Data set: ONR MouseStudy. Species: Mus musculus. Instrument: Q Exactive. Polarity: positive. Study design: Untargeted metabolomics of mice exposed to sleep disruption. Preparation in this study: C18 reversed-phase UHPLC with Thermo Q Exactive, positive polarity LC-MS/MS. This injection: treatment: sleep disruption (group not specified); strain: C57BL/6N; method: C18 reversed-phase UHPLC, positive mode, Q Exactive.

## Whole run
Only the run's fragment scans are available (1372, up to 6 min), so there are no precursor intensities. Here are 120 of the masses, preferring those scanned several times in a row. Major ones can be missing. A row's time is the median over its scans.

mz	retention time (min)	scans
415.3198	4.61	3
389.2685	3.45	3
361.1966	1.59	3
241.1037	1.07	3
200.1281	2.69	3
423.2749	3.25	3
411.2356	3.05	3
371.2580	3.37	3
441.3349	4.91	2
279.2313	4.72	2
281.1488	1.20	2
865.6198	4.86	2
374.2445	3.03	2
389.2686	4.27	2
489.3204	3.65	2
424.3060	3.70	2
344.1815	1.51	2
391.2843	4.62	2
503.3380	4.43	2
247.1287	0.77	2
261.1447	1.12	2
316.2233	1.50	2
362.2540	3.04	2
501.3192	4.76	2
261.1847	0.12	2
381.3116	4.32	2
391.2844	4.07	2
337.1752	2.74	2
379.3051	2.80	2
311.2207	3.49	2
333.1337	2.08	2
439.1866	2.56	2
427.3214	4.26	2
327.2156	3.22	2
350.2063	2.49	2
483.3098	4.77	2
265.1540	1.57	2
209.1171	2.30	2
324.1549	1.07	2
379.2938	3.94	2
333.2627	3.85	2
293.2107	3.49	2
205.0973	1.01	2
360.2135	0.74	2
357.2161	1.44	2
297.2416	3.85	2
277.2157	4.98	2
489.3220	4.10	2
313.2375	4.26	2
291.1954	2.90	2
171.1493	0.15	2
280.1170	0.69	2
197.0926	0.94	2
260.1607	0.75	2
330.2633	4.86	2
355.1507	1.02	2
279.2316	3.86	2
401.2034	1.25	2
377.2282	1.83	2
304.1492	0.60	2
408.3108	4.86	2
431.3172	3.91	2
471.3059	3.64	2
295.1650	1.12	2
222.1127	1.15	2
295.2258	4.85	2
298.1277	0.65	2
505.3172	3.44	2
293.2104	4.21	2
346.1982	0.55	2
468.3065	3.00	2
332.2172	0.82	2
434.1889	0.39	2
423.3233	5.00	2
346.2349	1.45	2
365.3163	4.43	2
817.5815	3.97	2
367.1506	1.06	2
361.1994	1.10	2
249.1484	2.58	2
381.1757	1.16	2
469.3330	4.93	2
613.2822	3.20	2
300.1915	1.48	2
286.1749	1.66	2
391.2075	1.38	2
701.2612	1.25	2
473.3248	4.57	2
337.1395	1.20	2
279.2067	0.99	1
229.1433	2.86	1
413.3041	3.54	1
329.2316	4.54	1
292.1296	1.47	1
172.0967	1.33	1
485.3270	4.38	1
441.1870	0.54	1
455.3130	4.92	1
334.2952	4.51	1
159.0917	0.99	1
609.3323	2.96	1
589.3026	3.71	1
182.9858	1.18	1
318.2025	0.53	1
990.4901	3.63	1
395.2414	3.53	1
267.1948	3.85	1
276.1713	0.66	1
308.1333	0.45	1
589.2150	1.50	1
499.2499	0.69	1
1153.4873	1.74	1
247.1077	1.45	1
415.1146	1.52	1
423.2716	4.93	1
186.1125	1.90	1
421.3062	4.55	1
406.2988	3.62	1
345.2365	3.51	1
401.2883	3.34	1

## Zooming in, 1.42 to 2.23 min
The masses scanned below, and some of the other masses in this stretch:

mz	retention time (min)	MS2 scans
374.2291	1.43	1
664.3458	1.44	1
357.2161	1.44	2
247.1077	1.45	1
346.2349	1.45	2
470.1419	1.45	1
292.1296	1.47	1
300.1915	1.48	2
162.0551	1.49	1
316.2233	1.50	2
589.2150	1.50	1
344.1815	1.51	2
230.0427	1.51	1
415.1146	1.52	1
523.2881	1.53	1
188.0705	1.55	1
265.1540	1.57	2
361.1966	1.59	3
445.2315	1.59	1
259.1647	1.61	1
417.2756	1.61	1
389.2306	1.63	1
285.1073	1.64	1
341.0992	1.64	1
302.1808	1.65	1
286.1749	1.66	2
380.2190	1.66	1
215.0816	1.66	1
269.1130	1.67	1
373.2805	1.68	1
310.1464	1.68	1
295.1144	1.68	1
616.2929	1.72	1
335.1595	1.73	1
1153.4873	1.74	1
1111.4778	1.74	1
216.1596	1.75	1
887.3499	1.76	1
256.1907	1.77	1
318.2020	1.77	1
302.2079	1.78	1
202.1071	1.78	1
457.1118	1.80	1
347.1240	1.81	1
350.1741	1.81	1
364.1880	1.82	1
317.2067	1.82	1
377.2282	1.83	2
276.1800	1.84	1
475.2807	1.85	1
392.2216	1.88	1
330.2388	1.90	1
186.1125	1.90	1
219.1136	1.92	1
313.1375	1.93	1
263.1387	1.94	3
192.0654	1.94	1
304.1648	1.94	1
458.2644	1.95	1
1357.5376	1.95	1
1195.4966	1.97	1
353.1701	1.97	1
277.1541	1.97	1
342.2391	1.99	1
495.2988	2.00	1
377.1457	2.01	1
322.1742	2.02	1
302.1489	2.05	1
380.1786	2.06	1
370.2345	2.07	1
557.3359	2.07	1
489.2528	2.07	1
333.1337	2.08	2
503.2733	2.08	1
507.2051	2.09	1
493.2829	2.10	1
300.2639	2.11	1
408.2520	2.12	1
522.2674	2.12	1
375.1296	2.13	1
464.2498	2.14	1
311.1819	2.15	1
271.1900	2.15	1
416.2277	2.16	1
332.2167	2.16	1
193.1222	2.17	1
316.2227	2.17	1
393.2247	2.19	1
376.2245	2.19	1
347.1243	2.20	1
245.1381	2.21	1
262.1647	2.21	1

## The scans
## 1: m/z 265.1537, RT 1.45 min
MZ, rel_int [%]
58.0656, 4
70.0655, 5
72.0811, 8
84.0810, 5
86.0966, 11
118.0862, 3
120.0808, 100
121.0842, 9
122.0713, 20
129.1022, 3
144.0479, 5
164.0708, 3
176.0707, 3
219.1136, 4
C14H20N2O3, [M+H]+: Phenylalanylvaline or an isomer (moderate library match). C(=O)(O)C(NC(=O)C(N)Cc1ccccc1)C(C)C.
Peak assignments:
  70.0655: C4H8N+
  72.0811: C4H10N+
  84.0810: C5H10N+
  86.0966: C5H12N+
  118.0862: C5H12NO2+
  120.0808: C8H10N+
  129.1022: C6H13N2O+

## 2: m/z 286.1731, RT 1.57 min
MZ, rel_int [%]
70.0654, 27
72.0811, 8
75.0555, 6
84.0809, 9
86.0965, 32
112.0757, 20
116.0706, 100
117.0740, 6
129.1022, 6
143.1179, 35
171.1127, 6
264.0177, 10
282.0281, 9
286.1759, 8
Ion C13H24N3O4+, likely [M+H]+ of C13H23N3O4; structure open. Confidence 0.97.
Peak assignments:
  70.0654: C4H8N+
  72.0811: C4H10N+
  75.0555: C2H7N2O+
  84.0809: C5H10N+
  86.0965: C5H12N+
  112.0757: C6H10NO+
  116.0706: C5H10NO2+
  129.1022: C6H13N2O+
  143.1179: C7H15N2O+
  171.1127: C8H15N2O2+
  286.1759: C13H24N3O4+ (precursor)
Ranked candidates for C13H23N3O4 [M+H]+:
  Gly-Ile-Pro, CCC(C)C(NC(=O)CN)C(=O)N1CCCC1C(=O)O, p=0.39
  other, p=0.61

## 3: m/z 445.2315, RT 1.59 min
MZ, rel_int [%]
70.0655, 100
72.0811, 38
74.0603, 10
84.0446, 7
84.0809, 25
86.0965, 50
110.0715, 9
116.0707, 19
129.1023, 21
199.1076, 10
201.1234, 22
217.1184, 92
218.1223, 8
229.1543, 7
Ion C19H33N4O8+, likely [M+H]+ of C19H32N4O8; structure open. Confidence 0.93.
Peak assignments:
  70.0655: C4H8N+
  72.0811: C4H10N+
  74.0603: C3H8NO+
  84.0446: C4H6NO+
  84.0809: C5H10N+
  86.0965: C5H12N+
  110.0715: C5H8N3+
  116.0707: C5H10NO2+
  129.1023: C6H13N2O+
  199.1076: C9H15N2O3+
  201.1234: C9H17N2O3+
  217.1184: C9H17N2O4+
  229.1543: C11H21N2O3+

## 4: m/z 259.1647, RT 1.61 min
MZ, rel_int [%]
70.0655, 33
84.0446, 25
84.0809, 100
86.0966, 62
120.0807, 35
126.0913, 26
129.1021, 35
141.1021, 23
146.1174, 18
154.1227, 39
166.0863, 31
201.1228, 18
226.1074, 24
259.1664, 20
Ion C12H23N2O4+, likely [M+H]+ of C12H22N2O4; structure open. Confidence 0.97. Class: Carboxylic acids and derivatives.
Peak assignments:
  70.0655: C4H8N+
  84.0446: C4H6NO+
  84.0809: C5H10N+
  86.0966: C5H12N+
  120.0807: C8H10N+
  126.0913: C7H12NO+
  129.1021: C6H13N2O+
  141.1021: C7H13N2O+
  146.1174: C7H16NO2+
  154.1227: C9H16NO+
  166.0863: C9H12NO2+
  201.1228: C9H17N2O3+ (C3H6O lost)
  259.1664: C12H23N2O4+ (precursor)

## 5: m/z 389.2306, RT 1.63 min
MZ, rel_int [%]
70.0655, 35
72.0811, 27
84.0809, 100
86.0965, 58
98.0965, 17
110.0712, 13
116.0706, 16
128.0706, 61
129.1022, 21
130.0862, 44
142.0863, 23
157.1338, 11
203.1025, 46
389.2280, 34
Ion C18H33N2O7+, likely [M+H]+ of C18H32N2O7; structure open. Confidence 0.93.
Peak assignments:
  70.0655: C4H8N+
  72.0811: C4H10N+
  84.0809: C5H10N+
  86.0965: C5H12N+
  98.0965: C6H12N+
  116.0706: C5H10NO2+
  128.0706: C6H10NO2+
  129.1022: C6H13N2O+
  130.0862: C6H12NO2+
  142.0863: C7H12NO2+
  157.1338: C8H17N2O+
  203.1025: C8H15N2O4+
  389.2280: C18H33N2O7+ (precursor)

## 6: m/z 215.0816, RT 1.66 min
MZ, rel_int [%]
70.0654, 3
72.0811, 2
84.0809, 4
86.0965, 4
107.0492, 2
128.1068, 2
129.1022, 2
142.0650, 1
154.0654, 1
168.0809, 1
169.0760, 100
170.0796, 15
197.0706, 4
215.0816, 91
Ion C12H11N2O2+, likely [M+H]+ of C12H10N2O2; structure open. Confidence 0.86.
Peak assignments:
  169.0760: C11H9N2+ (CH2O2 lost)
  215.0816: C12H11N2O2+ (precursor)
Ranked candidates for C12H10N2O2 [M+H]+:
  4,9-dihydro-3H-pyrido[3,4-b]indole-3-carboxylic acid, O=C(O)C1Cc2c([nH]c3ccccc23)C=N1, p=0.48
  other, p=0.52

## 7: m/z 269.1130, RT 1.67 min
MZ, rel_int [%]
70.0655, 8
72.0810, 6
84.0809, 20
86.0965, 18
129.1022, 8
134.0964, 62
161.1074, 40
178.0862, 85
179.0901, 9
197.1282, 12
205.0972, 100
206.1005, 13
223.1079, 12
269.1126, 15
Ion C12H17N2O5+, likely [M+H]+ of C12H16N2O5; structure open. Confidence 0.98.
Peak assignments:
  70.0655: C4H8N+
  72.0810: C4H10N+
  84.0809: C5H10N+
  86.0965: C5H12N+
  129.1022: C6H13N2O+
  134.0964: C9H12N+
  161.1074: C10H13N2+
  178.0862: C10H12NO2+ (C2H5NO3 lost)
  197.1282: C10H17N2O2+ (C2O3 lost)
  205.0972: C11H13N2O2+ (CH2O2 + H2O lost)
  223.1079: C11H15N2O3+ (CH2O2 lost)
  269.1126: C12H17N2O5+ (precursor)
Ranked candidates for C12H16N2O5 [M+H]+:
  NC(CCCCn1c(C=O)ccc1C(=O)O)C(=O)O (in silico), p=0.18
  other, p=0.82

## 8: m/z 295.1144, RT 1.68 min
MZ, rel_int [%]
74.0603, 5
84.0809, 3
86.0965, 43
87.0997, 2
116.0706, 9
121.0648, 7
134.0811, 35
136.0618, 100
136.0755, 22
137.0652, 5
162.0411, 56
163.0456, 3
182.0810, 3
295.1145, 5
Ion C11H15N6O4+, likely [M+H]+ of C11H14N6O4; structure open. Confidence 0.96.
Peak assignments:
  74.0603: C3H8NO+
  86.0965: C5H12N+
  116.0706: C5H10NO2+
  134.0811: C5H12NO3+
  136.0618: C5H6N5+
  136.0755: C8H10NO+
  162.0411: C6H4N5O+
  295.1145: C11H15N6O4+ (precursor)
Ranked candidates for C11H14N6O4 [M+H]+:
  COC(=O)C(NC(=O)Nc1ncnc2nc[nH]c12)C(C)O (in silico), p=0.21
  other, p=0.79

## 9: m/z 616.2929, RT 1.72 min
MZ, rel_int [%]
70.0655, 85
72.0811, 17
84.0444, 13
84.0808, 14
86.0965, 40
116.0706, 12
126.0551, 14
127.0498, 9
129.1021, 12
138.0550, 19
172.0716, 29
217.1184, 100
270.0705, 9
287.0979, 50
Ion C25H42N7O11+, likely [M+H]+ of C25H41N7O11; structure open. Confidence 0.94. Class: Peptidomimetics.
Peak assignments:
  70.0655: C4H8N+
  72.0811: C4H10N+
  84.0444: C4H6NO+
  84.0808: C5H10N+
  86.0965: C5H12N+
  116.0706: C5H10NO2+
  126.0551: C6H8NO2+
  127.0498: C5H7N2O2+
  129.1021: C6H13N2O+
  138.0550: C7H8NO2+
  172.0716: C6H10N3O3+

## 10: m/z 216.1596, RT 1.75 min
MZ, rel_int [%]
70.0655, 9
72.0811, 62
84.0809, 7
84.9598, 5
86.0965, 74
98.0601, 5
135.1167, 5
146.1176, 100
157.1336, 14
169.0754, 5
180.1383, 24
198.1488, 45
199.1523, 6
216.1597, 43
Ion C11H22NO3+, likely [M+H]+ of C11H21NO3; structure open. Confidence 0.90.
Peak assignments:
  70.0655: C4H8N+
  72.0811: C4H10N+
  84.0809: C5H10N+
  86.0965: C5H12N+
  98.0601: C5H8NO+
  135.1167: C10H15+
  146.1176: C7H16NO2+ (C4H6O lost)
  180.1383: C11H18NO+ (2 H2O lost)
  198.1488: C11H20NO2+ (H2O lost)
  216.1597: C11H22NO3+ (precursor)

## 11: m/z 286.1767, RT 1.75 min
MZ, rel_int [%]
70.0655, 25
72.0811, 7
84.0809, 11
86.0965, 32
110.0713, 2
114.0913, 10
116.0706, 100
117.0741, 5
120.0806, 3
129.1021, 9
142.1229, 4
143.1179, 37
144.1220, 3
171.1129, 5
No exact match. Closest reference: Valylproline, CC(C)C(N)C(=O)N1CCCC1C(=O)O ([M+H]+ 215.1390), shifted by +71.0371 (+C3H5NO). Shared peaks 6, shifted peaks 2. Formula C13H23N3O4, [M+H]+. The formula is firmer than the structure.
Peak assignments:
  70.0655: C4H8N+
  72.0811: C4H10N+
  84.0809: C5H10N+
  86.0965: C5H12N+
  116.0706: C5H10NO2+
  129.1021: C6H13N2O+
  143.1179: C7H15N2O+

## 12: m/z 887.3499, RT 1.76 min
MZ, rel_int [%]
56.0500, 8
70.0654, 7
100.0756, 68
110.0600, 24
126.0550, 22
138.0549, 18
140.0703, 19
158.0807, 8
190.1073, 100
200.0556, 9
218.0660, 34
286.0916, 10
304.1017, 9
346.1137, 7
Fragments with one fitting formula: 70.0654 C4H8N+, 56.0500 C3H6N+.

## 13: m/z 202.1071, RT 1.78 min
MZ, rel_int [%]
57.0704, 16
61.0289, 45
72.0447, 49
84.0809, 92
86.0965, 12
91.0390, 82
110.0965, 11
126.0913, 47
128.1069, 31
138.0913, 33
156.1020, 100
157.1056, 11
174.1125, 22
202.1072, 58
Ion formula C9H16NO4+; adduct and structure open. Confidence 0.97.
Peak assignments:
  57.0704: C4H9+
  61.0289: C2H5O2+
  72.0447: C3H6NO+
  84.0809: C5H10N+
  86.0965: C5H12N+
  91.0390: C3H7O3+
  110.0965: C7H12N+ (C2H4O4 lost)
  126.0913: C7H12NO+ (C2H4O3 lost)
  128.1069: C7H14NO+ (C2H2O3 lost)
  138.0913: C8H12NO+ (CH2O2 + H2O lost)
  156.1020: C8H14NO2+ (CH2O2 lost)
  174.1125: C8H16NO3+ (CO lost)
  202.1072: C9H16NO4+ (precursor)

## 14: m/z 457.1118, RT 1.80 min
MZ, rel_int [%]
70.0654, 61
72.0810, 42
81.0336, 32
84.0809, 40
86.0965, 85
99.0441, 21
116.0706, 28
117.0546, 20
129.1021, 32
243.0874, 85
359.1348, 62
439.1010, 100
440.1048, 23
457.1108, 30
[M+H]+ of C17H21N4O9P. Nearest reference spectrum flavin mononucleotide, Cc1cc2nc3c(=O)[nH]c(=O)nc-3n(CC(O)C(O)C(O)COP(=O)(O)O)c2cc1C; the fit is partial, so an isomer is as likely.
Peak assignments:
  70.0654: C4H8N+
  72.0810: C4H10N+
  81.0336: C5H5O+
  84.0809: C5H10N+
  99.0441: C5H7O2+
  116.0706: C5H10NO2+
  117.0546: C5H9O3+
  359.1348: C17H19N4O5+ (H3PO4 lost)
  439.1010: C17H20N4O8P+ (H2O lost)
  457.1108: C17H22N4O9P+ (precursor)

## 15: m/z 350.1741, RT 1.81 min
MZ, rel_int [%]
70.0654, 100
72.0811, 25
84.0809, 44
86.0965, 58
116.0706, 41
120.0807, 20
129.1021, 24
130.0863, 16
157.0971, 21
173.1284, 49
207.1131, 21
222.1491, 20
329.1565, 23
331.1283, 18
Fragments with one fitting formula: 120.0807 C8H10N+, 116.0706 C5H10NO2+, 86.0965 C5H12N+, 84.0809 C5H10N+, 72.0811 C4H10N+, 70.0654 C4H8N+. Commonly read as 120.0807 (phenylalanine immonium), 86.0965 (leucine or isoleucine immonium), 84.0809 (lysine or pipecolate immonium), though other structures fit. Formula candidates: C14H28N3O5S+ 0.09.

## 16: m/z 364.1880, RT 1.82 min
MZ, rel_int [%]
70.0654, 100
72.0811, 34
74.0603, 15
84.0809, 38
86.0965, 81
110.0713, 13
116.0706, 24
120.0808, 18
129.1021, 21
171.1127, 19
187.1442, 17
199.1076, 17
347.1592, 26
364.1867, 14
Ion formula probably C18H26N3O5+. Confidence 0.64.
Peak assignments:
  70.0654: C4H8N+
  72.0811: C4H10N+
  74.0603: C3H8NO+
  84.0809: C5H10N+
  86.0965: C5H12N+
  110.0713: C5H8N3+
  116.0706: C5H10NO2+
  120.0808: C8H10N+
  129.1021: C6H13N2O+
  171.1127: C8H15N2O2+
  187.1442: C9H19N2O2+
  199.1076: C9H15N2O3+
  347.1592: C18H23N2O5+ (NH3 lost)
  364.1867: C18H26N3O5+ (precursor)

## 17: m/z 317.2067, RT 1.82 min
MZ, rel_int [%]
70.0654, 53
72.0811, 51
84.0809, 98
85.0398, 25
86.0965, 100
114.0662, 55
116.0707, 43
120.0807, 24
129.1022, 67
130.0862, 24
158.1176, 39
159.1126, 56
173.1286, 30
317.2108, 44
Ion formula probably C15H29N2O5+. Another ion of the same compound would help confirm this. Confidence 0.89.
Peak assignments:
  70.0654: C4H8N+
  72.0811: C4H10N+
  84.0809: C5H10N+
  85.0398: C3H5N2O+
  86.0965: C5H12N+
  116.0707: C5H10NO2+
  120.0807: C8H10N+
  129.1022: C6H13N2O+
  130.0862: C6H12NO2+
  158.1176: C8H16NO2+
  159.1126: C7H15N2O2+
  173.1286: C8H17N2O2+
  317.2108: C15H29N2O5+ (precursor)

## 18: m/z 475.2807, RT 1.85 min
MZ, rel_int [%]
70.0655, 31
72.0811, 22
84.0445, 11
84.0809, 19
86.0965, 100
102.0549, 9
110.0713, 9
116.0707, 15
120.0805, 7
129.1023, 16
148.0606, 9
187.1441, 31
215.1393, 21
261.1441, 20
Ion formula probably C21H39N4O8+. Confidence 0.90.
Peak assignments:
  70.0655: C4H8N+
  72.0811: C4H10N+
  84.0445: C4H6NO+
  84.0809: C5H10N+
  86.0965: C5H12N+
  102.0549: C4H8NO2+
  110.0713: C5H8N3+
  116.0707: C5H10NO2+
  120.0805: C8H10N+
  129.1023: C6H13N2O+
  148.0606: C5H10NO4+
  187.1441: C9H19N2O2+
  215.1393: C10H19N2O3+
  261.1441: C11H21N2O5+

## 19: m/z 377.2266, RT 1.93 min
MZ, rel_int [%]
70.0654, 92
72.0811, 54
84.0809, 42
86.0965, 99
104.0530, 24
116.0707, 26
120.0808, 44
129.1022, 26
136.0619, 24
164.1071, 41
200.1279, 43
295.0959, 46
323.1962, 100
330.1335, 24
Ion C17H33N2O7+, likely [M+H]+ of C17H32N2O7; structure open. A better scan would help confirm this. Confidence 0.82.
Peak assignments:
  70.0654: C4H8N+
  72.0811: C4H10N+
  84.0809: C5H10N+
  86.0965: C5H12N+
  116.0707: C5H10NO2+
  120.0808: C8H10N+
  129.1022: C6H13N2O+
  164.1071: C10H14NO+
  200.1279: C10H18NO3+
  323.1962: C17H27N2O4+ (3 H2O lost)

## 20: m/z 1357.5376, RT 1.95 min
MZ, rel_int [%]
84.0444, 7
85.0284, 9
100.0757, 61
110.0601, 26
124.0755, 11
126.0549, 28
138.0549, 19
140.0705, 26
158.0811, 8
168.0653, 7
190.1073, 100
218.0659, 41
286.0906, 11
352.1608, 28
Fragments with one fitting formula: 85.0284 C4H5O2+, 84.0444 C4H6NO+.

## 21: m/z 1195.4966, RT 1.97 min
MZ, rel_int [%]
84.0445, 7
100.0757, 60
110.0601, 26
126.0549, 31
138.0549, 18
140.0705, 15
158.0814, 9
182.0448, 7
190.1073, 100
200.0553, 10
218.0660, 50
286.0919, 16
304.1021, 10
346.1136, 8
Fragments with one fitting formula: 84.0445 C4H6NO+.

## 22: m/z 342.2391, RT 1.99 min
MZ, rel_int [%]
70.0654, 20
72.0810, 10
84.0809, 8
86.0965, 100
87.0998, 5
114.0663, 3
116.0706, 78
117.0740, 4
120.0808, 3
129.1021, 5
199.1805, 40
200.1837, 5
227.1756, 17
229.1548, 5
Tentatively Ile-Ile-Pro, CCC(C)C(N)C(=O)NC(C(=O)N1CCCC1C(=O)O)C(C)CC or a related isomer (C17H31N3O4, [M+H]+). Confidence 0.52.
Peak assignments:
  70.0654: C4H8N+
  72.0810: C4H10N+
  84.0809: C5H10N+
  86.0965: C5H12N+
  116.0706: C5H10NO2+
  129.1021: C6H13N2O+
  199.1805: C11H23N2O+
  227.1756: C12H23N2O2+
  229.1548: C11H21N2O3+
Ranked candidates for C17H31N3O4 [M+H]+:
  Ile-Ile-Pro, CCC(C)C(N)C(=O)NC(C(=O)N1CCCC1C(=O)O)C(C)CC, p=0.25
  Ile-Leu-Pro, CCC(C)C(N)C(=O)NC(CC(C)C)C(=O)N1CCCC1C(=O)O, p=0.08
  Leu-Ile-Pro, CCC(C)C(NC(=O)C(N)CC(C)C)C(=O)N1CCCC1C(=O)O, p=0.05
  Leu-Leu-Pro, CC(C)CC(N)C(=O)NC(CC(C)C)C(=O)N1CCCC1C(=O)O, p=0.05
  other, p=0.57

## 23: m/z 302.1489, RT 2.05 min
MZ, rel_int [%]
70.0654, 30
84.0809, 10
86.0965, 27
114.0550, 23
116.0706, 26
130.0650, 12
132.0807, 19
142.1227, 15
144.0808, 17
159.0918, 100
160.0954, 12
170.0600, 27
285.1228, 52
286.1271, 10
trp-pro, NC(Cc1c[nH]c2ccccc12)C(=O)N1CCCC1C(=O)O or a close isomer (C16H19N3O3, [M+H]+). Confidence 0.90.
Peak assignments:
  70.0654: C4H8N+
  84.0809: C5H10N+
  86.0965: C5H12N+
  114.0550: C5H8NO2+
  116.0706: C5H10NO2+
  130.0650: C9H8N+
  132.0807: C9H10N+
  142.1227: C8H16NO+
  144.0808: C10H10N+
  159.0918: C10H11N2+
  170.0600: C11H8NO+
  285.1228: C16H17N2O3+ (NH3 lost)

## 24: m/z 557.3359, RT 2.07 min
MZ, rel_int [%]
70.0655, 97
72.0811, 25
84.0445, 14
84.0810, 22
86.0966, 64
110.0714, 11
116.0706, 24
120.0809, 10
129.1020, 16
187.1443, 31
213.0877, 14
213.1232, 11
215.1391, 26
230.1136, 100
Ion formula probably C30H45N4O6+. A better scan would help confirm this. Confidence 0.72.
Peak assignments:
  70.0655: C4H8N+
  72.0811: C4H10N+
  84.0445: C4H6NO+
  84.0810: C5H10N+
  86.0966: C5H12N+
  110.0714: C5H8N3+
  116.0706: C5H10NO2+
  120.0809: C8H10N+
  129.1020: C6H13N2O+
  187.1443: C9H19N2O2+
  213.0877: C9H13N2O4+
  213.1232: C10H17N2O3+
  215.1391: C10H19N2O3+
  230.1136: C9H16N3O4+

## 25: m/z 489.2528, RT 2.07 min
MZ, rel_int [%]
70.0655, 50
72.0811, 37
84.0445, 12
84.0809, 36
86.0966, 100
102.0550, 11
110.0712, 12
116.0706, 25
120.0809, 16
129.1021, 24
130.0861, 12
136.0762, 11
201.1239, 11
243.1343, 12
Ion formula probably C21H37N4O9+. A better scan would help confirm this. Confidence 0.86.
Peak assignments:
  70.0655: C4H8N+
  72.0811: C4H10N+
  84.0445: C4H6NO+
  84.0809: C5H10N+
  86.0966: C5H12N+
  102.0550: C4H8NO2+
  110.0712: C5H8N3+
  116.0706: C5H10NO2+
  120.0809: C8H10N+
  129.1021: C6H13N2O+
  130.0861: C6H12NO2+
  136.0762: C8H10NO+
  201.1239: C9H17N2O3+
  243.1343: C11H19N2O4+

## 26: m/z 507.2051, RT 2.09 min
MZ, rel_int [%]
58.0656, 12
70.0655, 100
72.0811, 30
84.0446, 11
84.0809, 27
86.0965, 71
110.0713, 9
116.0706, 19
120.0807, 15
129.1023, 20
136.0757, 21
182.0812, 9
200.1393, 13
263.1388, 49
Ion C23H31N4O9+, likely [M+H]+ of C23H30N4O9; structure open. Confidence 0.93. Class: Polypeptides.
Peak assignments:
  58.0656: C3H8N+
  70.0655: C4H8N+
  72.0811: C4H10N+
  84.0446: C4H6NO+
  84.0809: C5H10N+
  86.0965: C5H12N+
  110.0713: C5H8N3+
  116.0706: C5H10NO2+
  120.0807: C8H10N+
  129.1023: C6H13N2O+
  136.0757: C8H10NO+
  182.0812: C9H12NO3+
  200.1393: C9H18N3O2+
  263.1388: C14H19N2O3+
Ranked candidates for C23H30N4O9 [M+H]+:
  NC(CC(=O)O)C(=O)NC(CCC(=O)O)C(=O)N1CCCC1C(=O)NC(Cc1ccccc1)C(=O)O (in silico), p=0.19
  NC(CCC(=O)O)C(=O)NC(CC(=O)O)C(=O)N1CCCC1C(=O)NC(Cc1ccccc1)C(=O)O (in silico), p=0.03
  other, p=0.78

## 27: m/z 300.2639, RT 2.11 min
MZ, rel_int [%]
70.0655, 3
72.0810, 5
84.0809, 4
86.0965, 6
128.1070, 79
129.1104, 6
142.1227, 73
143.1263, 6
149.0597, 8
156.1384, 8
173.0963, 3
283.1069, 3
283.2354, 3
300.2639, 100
Formula only (level 4): C16H33N3O2, [M+H]+.
Peak assignments:
  72.0810: C4H10N+
  84.0809: C5H10N+
  86.0965: C5H12N+
  128.1070: C7H14NO+
  142.1227: C8H16NO+
  149.0597: C9H9O2+
  156.1384: C9H18NO+
  300.2639: C16H34N3O2+ (precursor)

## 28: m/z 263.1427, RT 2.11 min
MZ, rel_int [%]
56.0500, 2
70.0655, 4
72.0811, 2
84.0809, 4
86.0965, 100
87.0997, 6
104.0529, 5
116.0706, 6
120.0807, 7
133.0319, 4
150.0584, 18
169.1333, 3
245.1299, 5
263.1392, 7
Ion formula C11H23N2O3S+; adduct and structure open. Confidence 0.95. Class: Carboxylic acids and derivatives.
Peak assignments:
  70.0655: C4H8N+
  84.0809: C5H10N+
  86.0965: C5H12N+
  104.0529: C4H10NS+
  116.0706: C5H10NO2+
  120.0807: C8H10N+
  150.0584: C5H12NO2S+

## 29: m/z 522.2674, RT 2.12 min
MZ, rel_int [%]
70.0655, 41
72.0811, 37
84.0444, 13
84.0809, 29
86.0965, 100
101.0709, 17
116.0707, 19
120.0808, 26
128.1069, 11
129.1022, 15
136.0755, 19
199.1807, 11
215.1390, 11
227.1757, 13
Fragments with one fitting formula: 120.0808 C8H10N+, 116.0707 C5H10NO2+, 101.0709 C4H9N2O+, 86.0965 C5H12N+, 84.0809 C5H10N+, 84.0444 C4H6NO+, 72.0811 C4H10N+, 70.0655 C4H8N+. Commonly read as 120.0808 (phenylalanine immonium), 86.0965 (leucine or isoleucine immonium), 84.0809 (lysine or pipecolate immonium), though other structures fit.

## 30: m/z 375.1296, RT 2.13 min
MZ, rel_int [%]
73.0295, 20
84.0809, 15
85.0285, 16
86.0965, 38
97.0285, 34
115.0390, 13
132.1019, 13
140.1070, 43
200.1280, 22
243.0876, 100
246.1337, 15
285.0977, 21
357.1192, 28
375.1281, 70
Ion formula probably C17H19N4O6+. Confidence 0.56.
Peak assignments:
  73.0295: C3H5O2+
  84.0809: C5H10N+
  85.0285: C4H5O2+
  86.0965: C5H12N+
  97.0285: C5H5O2+
  115.0390: C5H7O3+
  140.1070: C8H14NO+
  243.0876: C12H11N4O2+
  285.0977: C14H13N4O3+ (C3H6O3 lost)
  357.1192: C17H17N4O5+ (H2O lost)
  375.1281: C17H19N4O6+ (precursor)
Ranked candidates for C17H18N4O6 [M+H]+:
  Vitamin B2 aldehyde, Cc1cc2nc3c(=O)[nH]c(=O)nc-3n(CC(O)C(O)C(O)C=O)c2cc1C, p=0.26
  Cc1cc2nc3c(=O)[nH]c(=O)nc-3n(CC3OC(O)C(O)C3O)c2cc1C, p=0.04
  other, p=0.70

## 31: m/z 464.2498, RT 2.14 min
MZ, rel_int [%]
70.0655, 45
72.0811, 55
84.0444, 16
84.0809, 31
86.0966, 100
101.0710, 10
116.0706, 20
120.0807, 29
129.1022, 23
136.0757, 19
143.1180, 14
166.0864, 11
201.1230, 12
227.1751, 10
Ion C22H34N5O6+, likely [M+H]+ of C22H33N5O6; structure open. Confidence 0.92. Class: Polypeptides. A better scan would help confirm this.
Peak assignments:
  70.0655: C4H8N+
  72.0811: C4H10N+
  84.0444: C4H6NO+
  84.0809: C5H10N+
  86.0966: C5H12N+
  101.0710: C4H9N2O+
  116.0706: C5H10NO2+
  120.0807: C8H10N+
  129.1022: C6H13N2O+
  136.0757: C8H10NO+
  143.1180: C7H15N2O+
  166.0864: C9H12NO2+
  201.1230: C9H17N2O3+
  227.1751: C12H23N2O2+
Ranked candidates for C22H33N5O6 [M+H]+:
  CC(C)CC(N)C(=O)NC(CCC(N)=O)C(=O)NCC(=O)NC(Cc1ccccc1)C(=O)O (in silico), p=0.12
  CCC(C)C(N)C(=O)NC(CCC(N)=O)C(=O)NCC(=O)NC(Cc1ccccc1)C(=O)O (in silico), p=0.03
  other, p=0.85

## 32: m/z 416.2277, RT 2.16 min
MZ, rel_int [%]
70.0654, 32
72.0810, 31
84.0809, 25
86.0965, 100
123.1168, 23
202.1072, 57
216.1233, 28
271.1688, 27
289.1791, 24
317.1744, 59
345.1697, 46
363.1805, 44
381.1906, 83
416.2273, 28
Ion formula C20H34NO8+; adduct and structure open. Confidence 0.99.
Peak assignments:
  123.1168: C9H15+
  202.1072: C9H16NO4+
  216.1233: C10H18NO4+
  271.1688: C18H23O2+
  289.1791: C18H25O3+
  317.1744: C19H25O4+
  345.1697: C20H25O5+
  363.1805: C20H27O6+ (2 H2O + NH3 lost)
  381.1906: C20H29O7+ (H2O + NH3 lost)
  416.2273: C20H34NO8+ (precursor)

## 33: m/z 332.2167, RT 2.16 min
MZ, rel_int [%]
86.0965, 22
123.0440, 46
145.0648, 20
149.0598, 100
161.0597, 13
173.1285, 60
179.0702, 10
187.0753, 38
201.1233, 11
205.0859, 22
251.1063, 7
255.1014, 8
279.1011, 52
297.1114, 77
Tentatively Ser-Ile-Ile, CCC(C)C(NC(=O)C(NC(=O)C(N)CO)C(C)CC)C(=O)O or a related isomer (C15H29N3O5, [M+H]+). Confidence 0.51.
Peak assignments:
  86.0965: C5H12N+
  123.0440: C7H7O2+
  145.0648: C10H9O+
  149.0598: C9H9O2+
  161.0597: C10H9O2+
  173.1285: C8H17N2O2+
  179.0702: C10H11O3+
  201.1233: C9H17N2O3+
Ranked candidates for C15H29N3O5 [M+H]+:
  Ser-Ile-Ile, CCC(C)C(NC(=O)C(NC(=O)C(N)CO)C(C)CC)C(=O)O, p=0.08
  Ser-Leu-Leu, CC(C)CC(NC(=O)C(CC(C)C)NC(=O)C(N)CO)C(=O)O, p=0.04
  Ser-Ile-Leu, CCC(C)C(NC(=O)C(N)CO)C(=O)NC(CC(C)C)C(=O)O, p=0.03
  other, p=0.85

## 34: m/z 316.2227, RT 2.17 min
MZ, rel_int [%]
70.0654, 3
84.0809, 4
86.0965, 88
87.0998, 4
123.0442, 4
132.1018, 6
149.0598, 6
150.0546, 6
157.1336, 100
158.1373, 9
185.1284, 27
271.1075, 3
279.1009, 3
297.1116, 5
Ion C15H30N3O4+, likely [M+H]+ of C15H29N3O4; structure open. Confidence 0.99.
Peak assignments:
  86.0965: C5H12N+
  123.0442: C7H7O2+
  132.1018: C6H14NO2+
  149.0598: C9H9O2+
  150.0546: C8H8NO2+
  157.1336: C8H17N2O+
  185.1284: C9H17N2O2+
Ranked candidates for C15H29N3O4 [M+H]+:
  Ala-Ile-Ile, CCC(C)C(NC(=O)C(NC(=O)C(C)N)C(C)CC)C(=O)O, p=0.08
  Ala-Ile-Leu, CCC(C)C(NC(=O)C(C)N)C(=O)NC(CC(C)C)C(=O)O, p=0.06
  Ala-Leu-Ile, CCC(C)C(NC(=O)C(CC(C)C)NC(=O)C(C)N)C(=O)O, p=0.05
  Ala-Leu-Leu, CC(C)CC(NC(=O)C(CC(C)C)NC(=O)C(C)N)C(=O)O, p=0.03
  other, p=0.78

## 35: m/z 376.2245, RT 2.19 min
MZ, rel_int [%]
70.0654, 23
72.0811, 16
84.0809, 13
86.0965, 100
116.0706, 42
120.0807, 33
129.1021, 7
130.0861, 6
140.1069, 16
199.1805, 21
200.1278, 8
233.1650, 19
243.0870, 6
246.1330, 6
Ion C20H30N3O4+, likely [M+H]+ of C20H29N3O4; structure open. A better scan would help confirm this. Confidence 0.83.
Peak assignments:
  70.0654: C4H8N+
  72.0811: C4H10N+
  84.0809: C5H10N+
  86.0965: C5H12N+
  116.0706: C5H10NO2+
  120.0807: C8H10N+
  129.1021: C6H13N2O+
  130.0861: C6H12NO2+
  140.1069: C8H14NO+
  199.1805: C11H23N2O+
  200.1278: C10H18NO3+
  233.1650: C14H21N2O+
Ranked candidates for C20H29N3O4 [M+H]+:
  Ile-Phe-Pro, CCC(C)C(N)C(=O)NC(Cc1ccccc1)C(=O)N1CCCC1C(=O)O, p=0.15
  Leu-Phe-Pro, CC(C)CC(N)C(=O)NC(Cc1ccccc1)C(=O)N1CCCC1C(=O)O, p=0.08
  Phe-Ile-Pro, CCC(C)C(NC(=O)C(N)Cc1ccccc1)C(=O)N1CCCC1C(=O)O, p=0.04
  other, p=0.73

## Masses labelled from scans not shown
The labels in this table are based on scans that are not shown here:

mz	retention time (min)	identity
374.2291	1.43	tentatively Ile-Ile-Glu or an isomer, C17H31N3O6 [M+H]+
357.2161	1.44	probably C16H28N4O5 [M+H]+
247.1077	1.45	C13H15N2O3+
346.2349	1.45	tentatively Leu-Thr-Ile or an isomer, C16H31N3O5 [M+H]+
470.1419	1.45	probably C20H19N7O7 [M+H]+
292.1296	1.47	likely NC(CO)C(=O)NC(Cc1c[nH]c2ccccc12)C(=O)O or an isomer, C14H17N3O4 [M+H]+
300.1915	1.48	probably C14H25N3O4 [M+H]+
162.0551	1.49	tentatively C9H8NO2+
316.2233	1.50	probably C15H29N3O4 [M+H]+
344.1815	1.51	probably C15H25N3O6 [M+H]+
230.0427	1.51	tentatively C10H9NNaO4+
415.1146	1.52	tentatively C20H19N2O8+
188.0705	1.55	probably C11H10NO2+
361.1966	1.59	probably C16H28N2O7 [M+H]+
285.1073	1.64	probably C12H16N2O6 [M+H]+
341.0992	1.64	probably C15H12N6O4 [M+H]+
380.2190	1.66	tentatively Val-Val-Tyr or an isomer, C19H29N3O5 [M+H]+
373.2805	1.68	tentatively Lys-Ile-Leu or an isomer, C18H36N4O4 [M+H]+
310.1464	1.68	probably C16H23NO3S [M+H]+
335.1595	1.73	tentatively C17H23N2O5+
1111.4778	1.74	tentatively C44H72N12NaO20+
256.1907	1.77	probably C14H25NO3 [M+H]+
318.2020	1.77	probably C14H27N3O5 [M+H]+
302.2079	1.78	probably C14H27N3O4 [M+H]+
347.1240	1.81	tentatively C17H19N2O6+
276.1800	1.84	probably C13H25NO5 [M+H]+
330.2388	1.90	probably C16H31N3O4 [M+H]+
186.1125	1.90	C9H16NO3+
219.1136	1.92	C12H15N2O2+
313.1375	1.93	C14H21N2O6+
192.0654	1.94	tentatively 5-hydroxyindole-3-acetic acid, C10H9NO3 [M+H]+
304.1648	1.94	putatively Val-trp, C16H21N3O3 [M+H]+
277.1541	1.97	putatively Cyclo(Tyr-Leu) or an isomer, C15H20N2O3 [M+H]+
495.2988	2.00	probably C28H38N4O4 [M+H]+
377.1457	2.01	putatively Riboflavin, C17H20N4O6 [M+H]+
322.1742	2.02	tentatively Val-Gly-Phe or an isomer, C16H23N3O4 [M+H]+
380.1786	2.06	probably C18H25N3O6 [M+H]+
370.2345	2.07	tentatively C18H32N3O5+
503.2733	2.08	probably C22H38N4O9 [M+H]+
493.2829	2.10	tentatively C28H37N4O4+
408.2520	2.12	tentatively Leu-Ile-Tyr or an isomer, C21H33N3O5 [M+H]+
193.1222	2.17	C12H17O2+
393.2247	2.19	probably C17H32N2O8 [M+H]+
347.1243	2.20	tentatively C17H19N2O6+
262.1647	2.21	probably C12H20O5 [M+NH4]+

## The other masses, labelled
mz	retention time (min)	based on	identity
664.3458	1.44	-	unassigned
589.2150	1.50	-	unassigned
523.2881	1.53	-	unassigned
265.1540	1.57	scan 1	tentatively Phenylalanylvaline or an isomer, C14H20N2O3 [M+H]+
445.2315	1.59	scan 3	probably C19H32N4O8 [M+H]+
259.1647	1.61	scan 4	probably C12H22N2O4 [M+H]+
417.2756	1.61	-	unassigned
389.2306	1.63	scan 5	probably C18H32N2O7 [M+H]+
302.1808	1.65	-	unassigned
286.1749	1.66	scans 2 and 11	probably C13H23N3O4 [M+H]+
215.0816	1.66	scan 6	probably C12H10N2O2 [M+H]+
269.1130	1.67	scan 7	probably C12H16N2O5 [M+H]+
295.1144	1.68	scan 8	probably C11H14N6O4 [M+H]+
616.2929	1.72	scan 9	probably C25H41N7O11 [M+H]+
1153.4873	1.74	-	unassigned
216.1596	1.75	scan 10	probably C11H21NO3 [M+H]+
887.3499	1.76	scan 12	unassigned
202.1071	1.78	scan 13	C9H16NO4+
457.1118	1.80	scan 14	tentatively flavin mononucleotide or an isomer, C17H21N4O9P [M+H]+
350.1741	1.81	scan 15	unassigned
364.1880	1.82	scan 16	tentatively C18H26N3O5+
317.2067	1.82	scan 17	tentatively C15H29N2O5+
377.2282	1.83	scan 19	probably C17H32N2O7 [M+H]+
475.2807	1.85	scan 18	tentatively C21H39N4O8+
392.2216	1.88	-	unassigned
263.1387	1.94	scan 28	C11H23N2O3S+
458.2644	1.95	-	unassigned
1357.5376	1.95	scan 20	unassigned
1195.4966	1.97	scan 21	unassigned
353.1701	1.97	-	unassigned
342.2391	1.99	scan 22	tentatively Ile-Ile-Pro or an isomer, C17H31N3O4 [M+H]+
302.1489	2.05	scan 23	trp-pro or an isomer, C16H19N3O3 [M+H]+
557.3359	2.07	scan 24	tentatively C30H45N4O6+
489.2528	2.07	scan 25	tentatively C21H37N4O9+
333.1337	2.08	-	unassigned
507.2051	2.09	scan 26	probably C23H30N4O9 [M+H]+
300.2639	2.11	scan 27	probably C16H33N3O2 [M+H]+
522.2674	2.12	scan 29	unassigned
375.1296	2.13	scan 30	tentatively C17H19N4O6+
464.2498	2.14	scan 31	probably C22H33N5O6 [M+H]+
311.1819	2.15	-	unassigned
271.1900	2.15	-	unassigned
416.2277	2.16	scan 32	C20H34NO8+
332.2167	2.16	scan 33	tentatively Ser-Ile-Ile or an isomer, C15H29N3O5 [M+H]+
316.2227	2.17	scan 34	probably C15H29N3O4 [M+H]+
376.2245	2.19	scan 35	probably C20H29N3O4 [M+H]+
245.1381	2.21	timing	probably [M+H]+ of the molecule that gives 262.1647 (C12H20O5)

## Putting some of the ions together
- At 2.21 min, 2 masses probably come from one molecule, C12H20O5: 262.1647 [M+NH4]+ and 245.1381 [M+H]+.